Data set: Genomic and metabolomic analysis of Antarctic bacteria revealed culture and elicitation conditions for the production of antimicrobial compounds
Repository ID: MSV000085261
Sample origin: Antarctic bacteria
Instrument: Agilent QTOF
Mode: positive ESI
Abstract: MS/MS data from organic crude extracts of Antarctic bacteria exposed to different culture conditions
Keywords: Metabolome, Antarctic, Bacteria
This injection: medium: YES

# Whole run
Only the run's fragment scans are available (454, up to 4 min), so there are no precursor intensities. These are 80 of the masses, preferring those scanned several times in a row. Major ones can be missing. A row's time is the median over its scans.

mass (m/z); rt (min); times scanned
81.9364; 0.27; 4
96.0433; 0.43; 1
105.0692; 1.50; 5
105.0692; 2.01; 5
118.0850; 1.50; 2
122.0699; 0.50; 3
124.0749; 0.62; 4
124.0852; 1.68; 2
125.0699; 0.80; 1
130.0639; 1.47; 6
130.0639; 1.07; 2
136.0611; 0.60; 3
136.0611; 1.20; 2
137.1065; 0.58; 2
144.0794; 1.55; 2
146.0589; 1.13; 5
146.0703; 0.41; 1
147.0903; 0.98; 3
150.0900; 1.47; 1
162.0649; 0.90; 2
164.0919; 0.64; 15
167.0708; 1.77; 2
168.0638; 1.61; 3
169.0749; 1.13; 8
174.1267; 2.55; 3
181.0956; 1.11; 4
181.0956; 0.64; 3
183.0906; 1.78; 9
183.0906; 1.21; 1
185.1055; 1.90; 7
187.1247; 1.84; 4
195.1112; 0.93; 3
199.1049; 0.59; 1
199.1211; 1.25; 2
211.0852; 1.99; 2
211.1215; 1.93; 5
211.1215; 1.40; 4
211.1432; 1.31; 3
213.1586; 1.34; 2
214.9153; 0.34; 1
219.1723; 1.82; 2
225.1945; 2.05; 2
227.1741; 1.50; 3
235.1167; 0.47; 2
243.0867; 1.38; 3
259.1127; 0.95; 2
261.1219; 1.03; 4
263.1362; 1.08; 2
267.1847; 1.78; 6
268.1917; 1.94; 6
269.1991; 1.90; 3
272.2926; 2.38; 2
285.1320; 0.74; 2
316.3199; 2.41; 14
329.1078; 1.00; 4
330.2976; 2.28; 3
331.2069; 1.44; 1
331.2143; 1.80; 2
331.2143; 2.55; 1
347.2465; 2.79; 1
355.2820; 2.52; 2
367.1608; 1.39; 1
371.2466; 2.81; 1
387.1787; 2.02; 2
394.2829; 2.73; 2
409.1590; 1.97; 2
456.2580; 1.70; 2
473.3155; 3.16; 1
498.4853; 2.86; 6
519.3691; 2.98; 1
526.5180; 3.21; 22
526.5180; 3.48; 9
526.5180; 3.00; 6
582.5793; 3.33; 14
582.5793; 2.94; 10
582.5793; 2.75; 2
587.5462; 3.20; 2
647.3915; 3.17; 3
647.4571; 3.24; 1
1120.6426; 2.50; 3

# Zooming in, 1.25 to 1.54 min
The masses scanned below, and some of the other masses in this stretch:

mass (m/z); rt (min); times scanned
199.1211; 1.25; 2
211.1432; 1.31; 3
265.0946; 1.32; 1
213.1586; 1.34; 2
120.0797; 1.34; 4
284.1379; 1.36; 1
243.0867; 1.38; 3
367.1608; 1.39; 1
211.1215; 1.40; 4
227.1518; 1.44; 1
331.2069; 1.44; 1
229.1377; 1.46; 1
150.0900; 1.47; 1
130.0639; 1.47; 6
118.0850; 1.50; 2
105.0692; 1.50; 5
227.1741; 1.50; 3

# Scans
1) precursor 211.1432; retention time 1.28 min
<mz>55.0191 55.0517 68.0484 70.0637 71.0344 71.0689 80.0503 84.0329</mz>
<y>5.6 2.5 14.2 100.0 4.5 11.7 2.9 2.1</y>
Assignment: Ion C11H19N2O2+, likely [M+H]+ of C11H18N2O2; structure open. (p = 0.96). Class: Carboxylic acids and derivatives.
Peak assignments:
  55.0191 C3H3O+
  68.0484 C4H6N+
  70.0637 C4H8N+
Possible structures for C11H18N2O2 [M+H]+ (probability):
  Cyclo(proline-leucine), CC(C)CC1NC(=O)C2CCCN2C1=O (50%)
  not listed (50%)

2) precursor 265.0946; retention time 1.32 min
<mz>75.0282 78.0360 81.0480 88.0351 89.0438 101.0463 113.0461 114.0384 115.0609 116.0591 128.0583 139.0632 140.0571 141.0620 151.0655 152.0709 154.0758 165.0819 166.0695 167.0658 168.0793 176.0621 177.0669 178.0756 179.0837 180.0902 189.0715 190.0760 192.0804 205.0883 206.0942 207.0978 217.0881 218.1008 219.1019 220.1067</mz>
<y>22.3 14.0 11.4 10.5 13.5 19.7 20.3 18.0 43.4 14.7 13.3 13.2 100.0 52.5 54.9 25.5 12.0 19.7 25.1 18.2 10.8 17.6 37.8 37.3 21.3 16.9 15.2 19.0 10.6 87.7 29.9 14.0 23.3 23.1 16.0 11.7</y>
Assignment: Tentative composition C16H13N2O2+. This scan alone may not settle the call.

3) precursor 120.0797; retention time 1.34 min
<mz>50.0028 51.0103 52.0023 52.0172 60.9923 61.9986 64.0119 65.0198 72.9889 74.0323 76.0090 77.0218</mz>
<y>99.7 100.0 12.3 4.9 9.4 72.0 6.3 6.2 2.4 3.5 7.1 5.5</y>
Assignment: The ion is C8H10N+. (p = 0.99).
Peak assignments:
  50.0028 C3N+ loss of C5H10
  52.0172 C3H2N+ loss of C5H8

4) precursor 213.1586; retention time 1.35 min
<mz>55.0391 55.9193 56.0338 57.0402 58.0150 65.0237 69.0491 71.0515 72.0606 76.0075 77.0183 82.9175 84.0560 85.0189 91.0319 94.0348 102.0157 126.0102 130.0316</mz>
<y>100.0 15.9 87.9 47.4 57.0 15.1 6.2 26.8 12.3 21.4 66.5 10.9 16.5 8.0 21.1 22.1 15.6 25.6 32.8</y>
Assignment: Tentative composition C11H21N2O2+. This scan alone may not settle the call. Much of the strong signal is not assigned to this ion.

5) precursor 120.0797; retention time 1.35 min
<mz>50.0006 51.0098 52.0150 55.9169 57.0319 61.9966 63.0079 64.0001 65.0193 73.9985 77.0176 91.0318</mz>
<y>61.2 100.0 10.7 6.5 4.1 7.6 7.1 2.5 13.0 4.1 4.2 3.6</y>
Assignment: The ion is C8H10N+. This scan alone may not settle the call. (p = 0.90)

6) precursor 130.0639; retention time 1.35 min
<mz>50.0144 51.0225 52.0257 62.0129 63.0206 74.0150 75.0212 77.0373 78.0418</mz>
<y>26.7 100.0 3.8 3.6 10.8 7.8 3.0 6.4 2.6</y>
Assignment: [M+H]+, C9H7N, c1ccc2ncccc2c1, Quinoline [level 2]. Class: Organoheterocyclic compounds / Quinolines and derivatives.
Peak assignments:
  51.0225 C4H3+ loss of C5H5N
  77.0373 C6H5+ phenyl

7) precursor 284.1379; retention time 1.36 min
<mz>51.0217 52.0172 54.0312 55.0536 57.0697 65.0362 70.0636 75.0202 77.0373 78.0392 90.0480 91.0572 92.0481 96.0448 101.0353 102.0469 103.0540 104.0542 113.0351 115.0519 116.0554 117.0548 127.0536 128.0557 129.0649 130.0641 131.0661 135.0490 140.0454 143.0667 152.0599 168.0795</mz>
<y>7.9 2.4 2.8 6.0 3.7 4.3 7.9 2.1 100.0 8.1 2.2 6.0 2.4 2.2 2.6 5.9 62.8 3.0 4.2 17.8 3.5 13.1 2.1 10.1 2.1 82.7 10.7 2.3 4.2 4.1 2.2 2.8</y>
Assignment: [M+H]+ of C16H17N3O2. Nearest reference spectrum cyclo(L-Trp-L-Pro), O=C1NC(Cc2c[nH]c3ccccc23)C(=O)N2CCCC12; the fit is partial, so an isomer is as likely.
Peak assignments:
  51.0217 C4H3+
  70.0636 C4H8N+
  77.0373 C6H5+
  103.0540 C8H7+
  130.0641 C9H8N+

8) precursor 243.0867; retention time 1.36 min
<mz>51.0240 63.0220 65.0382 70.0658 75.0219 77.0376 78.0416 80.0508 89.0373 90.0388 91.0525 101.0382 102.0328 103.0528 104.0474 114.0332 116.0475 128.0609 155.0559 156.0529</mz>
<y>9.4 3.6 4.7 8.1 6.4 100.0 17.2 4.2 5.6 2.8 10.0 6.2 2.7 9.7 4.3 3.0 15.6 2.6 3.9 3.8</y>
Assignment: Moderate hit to lumichrome, Cc1cc2nc3[nH]c(=O)[nH]c(=O)c3nc2cc1C; C12H10N4O2 as [M+H]+. The formula is firmer than the structure. Compound class: Organoheterocyclic compounds / Pteridines and derivatives.
Peak assignments:
  51.0240 C4H3+
  63.0220 C5H3+
  65.0382 C5H5+
  77.0376 C6H5+
  89.0373 C7H5+
  91.0525 C7H7+
  101.0382 C8H5+
  102.0328 C7H4N+
  103.0528 C8H7+
  116.0475 C8H6N+

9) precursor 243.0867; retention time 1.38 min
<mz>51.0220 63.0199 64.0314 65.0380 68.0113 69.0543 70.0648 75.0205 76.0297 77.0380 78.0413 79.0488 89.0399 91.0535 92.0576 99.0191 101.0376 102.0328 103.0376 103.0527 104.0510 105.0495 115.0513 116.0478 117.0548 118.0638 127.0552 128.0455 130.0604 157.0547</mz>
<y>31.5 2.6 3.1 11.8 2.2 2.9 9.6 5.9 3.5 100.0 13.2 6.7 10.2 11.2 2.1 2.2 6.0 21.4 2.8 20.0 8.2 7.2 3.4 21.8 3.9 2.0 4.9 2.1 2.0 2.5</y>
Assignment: Tentative: lumichrome (C12H10N4O2, [M+H]+), n1c2cc(C)c(C)cc2nc2[nH]c(=O)[nH]c(=O)c12, or a close isomer.
Peak assignments:
  51.0220 C4H3+
  65.0380 C5H5+
  77.0380 C6H5+
  89.0399 C7H5+
  91.0535 C7H7+
  101.0376 C8H5+
  102.0328 C7H4N+
  103.0527 C8H7+
  116.0478 C8H6N+
  118.0638 C8H8N+
  128.0455 C4H6N3O2+

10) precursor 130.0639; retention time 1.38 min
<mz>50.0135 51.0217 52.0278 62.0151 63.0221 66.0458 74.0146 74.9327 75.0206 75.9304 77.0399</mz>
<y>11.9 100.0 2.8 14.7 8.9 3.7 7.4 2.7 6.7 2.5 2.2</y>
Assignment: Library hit: Quinoline; C9H7N; [M+H]+; c1ccc2ncccc2c1. A positional isomer or stereoisomer could give the same spectrum.
Peak assignments:
  51.0217 C4H3+ loss of C5H5N
  63.0221 C5H3+ loss of C4H5N
  77.0399 C6H5+ phenyl

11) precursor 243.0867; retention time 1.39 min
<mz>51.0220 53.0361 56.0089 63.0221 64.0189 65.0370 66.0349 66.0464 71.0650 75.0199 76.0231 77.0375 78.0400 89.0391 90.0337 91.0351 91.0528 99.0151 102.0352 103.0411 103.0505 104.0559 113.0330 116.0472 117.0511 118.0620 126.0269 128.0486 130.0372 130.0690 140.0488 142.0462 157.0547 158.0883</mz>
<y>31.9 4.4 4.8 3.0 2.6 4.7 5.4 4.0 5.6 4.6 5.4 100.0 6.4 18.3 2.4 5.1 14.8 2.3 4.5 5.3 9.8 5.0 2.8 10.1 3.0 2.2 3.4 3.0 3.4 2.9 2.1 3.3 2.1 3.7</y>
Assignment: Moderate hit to lumichrome, Cc1cc2nc3[nH]c(=O)[nH]c(=O)c3nc2cc1C; C12H10N4O2 as [M+H]+. The formula is firmer than the structure.
Peak assignments:
  51.0220 C4H3+
  63.0221 C5H3+
  65.0370 C5H5+
  77.0375 C6H5+
  89.0391 C7H5+
  90.0337 C6H4N+
  91.0528 C7H7+
  128.0486 C9H6N+

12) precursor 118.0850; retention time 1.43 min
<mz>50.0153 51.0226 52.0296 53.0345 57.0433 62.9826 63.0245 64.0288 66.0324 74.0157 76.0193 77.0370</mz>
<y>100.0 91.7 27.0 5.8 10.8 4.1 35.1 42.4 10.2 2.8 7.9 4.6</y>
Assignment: Tentative composition C5H12NO2+. This scan alone may not settle the call. (p = 0.88).
Peak assignments:
  51.0226 C4H3+

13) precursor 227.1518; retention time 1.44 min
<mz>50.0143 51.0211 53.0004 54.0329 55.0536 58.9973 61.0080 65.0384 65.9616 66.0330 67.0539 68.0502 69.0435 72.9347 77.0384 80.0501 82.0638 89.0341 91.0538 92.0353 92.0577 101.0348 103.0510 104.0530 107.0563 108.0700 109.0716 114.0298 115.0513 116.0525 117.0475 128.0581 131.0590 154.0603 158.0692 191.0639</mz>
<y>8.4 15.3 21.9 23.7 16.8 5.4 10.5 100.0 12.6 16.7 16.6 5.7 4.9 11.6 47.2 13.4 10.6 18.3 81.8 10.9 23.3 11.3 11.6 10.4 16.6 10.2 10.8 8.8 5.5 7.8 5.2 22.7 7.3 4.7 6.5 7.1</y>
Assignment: Ion C15H19N2+, likely [M+H]+ of C15H18N2; structure open. This scan alone may not settle the call. (p = 0.79).
Peak assignments:
  51.0211 C4H3+
  54.0329 C3H4N+
  55.0536 C4H7+
  65.0384 C5H5+
  66.0330 C4H4N+
  67.0539 C5H7+
  68.0502 C4H6N+
  69.0435 C3H5N2+
  77.0384 C6H5+
  80.0501 C5H6N+
  82.0638 C5H8N+
  91.0538 C7H7+
  131.0590 C8H7N2+ loss of C7H12

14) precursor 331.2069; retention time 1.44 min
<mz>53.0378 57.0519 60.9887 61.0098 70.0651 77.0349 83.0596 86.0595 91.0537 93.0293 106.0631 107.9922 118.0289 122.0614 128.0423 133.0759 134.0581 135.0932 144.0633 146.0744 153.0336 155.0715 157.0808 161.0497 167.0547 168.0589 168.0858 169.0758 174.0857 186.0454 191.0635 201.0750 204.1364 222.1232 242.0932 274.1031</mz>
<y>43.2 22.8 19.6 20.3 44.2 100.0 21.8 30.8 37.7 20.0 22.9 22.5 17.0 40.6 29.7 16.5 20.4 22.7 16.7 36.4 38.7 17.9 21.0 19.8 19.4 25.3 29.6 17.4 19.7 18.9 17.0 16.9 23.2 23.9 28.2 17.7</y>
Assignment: Small ions: 86.0595 C4H8NO+, 70.0651 C4H8N+. Commonly read as 70.0651 (proline immonium), though other structures fit.

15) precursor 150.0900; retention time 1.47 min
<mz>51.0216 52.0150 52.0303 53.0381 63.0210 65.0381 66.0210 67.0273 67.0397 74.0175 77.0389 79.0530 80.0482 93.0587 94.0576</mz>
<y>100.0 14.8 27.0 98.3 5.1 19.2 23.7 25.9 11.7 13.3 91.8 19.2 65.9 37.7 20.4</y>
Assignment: Ion C9H12NO+, likely [M+H]+ of C9H11NO; structure open. (p = 0.89).
Peak assignments:
  51.0216 C4H3+ loss of C5H9NO
  53.0381 C4H5+ loss of C5H7NO
  65.0381 C5H5+ loss of C4H7NO
  77.0389 C6H5+ loss of C3H7NO
  79.0530 C6H7+ loss of C3H5NO
  80.0482 C5H6N+ loss of C4H6O
Possible structures for C9H11NO [M+H]+ (probability):
  4-(Dimethylamino)benzaldehyde, CN(C)c1ccc(C=O)cc1 (18%)
  5-acetyl-2,3-dihydro-1H-pyrrolizine, CC(=O)c1ccc2n1CCC2 (4%)
  not listed (78%)

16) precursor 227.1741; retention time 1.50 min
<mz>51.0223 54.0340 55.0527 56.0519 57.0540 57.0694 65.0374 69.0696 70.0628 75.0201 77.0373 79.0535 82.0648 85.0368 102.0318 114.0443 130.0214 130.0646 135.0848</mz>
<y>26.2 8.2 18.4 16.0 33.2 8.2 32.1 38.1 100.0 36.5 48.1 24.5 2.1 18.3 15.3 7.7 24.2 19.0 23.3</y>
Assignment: Tentative composition C12H23N2O2+. This scan alone may not settle the call. Much of the strong signal is not assigned to this ion.

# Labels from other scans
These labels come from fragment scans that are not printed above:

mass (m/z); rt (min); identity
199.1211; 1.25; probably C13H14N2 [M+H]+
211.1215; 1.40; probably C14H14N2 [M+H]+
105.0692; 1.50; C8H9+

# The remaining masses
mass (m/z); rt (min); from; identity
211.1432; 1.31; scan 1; probably C11H18N2O2 [M+H]+
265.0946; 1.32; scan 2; tentatively C16H13N2O2+
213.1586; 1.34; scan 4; tentatively C11H21N2O2+ (the spectrum may be mixed)
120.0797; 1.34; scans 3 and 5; C8H10N+
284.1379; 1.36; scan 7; tentatively cyclo(L-Trp-L-Pro) or an isomer, C16H17N3O2 [M+H]+
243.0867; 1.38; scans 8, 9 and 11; tentatively lumichrome or an isomer, C12H10N4O2 [M+H]+
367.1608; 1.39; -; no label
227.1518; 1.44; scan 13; probably C15H18N2 [M+H]+
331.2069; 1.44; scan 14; no label
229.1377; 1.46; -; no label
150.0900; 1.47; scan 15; probably C9H11NO [M+H]+
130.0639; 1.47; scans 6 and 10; putatively Quinoline, C9H7N [M+H]+
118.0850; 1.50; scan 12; tentatively C5H12NO2+
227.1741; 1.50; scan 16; tentatively C12H23N2O2+ (the spectrum may be mixed)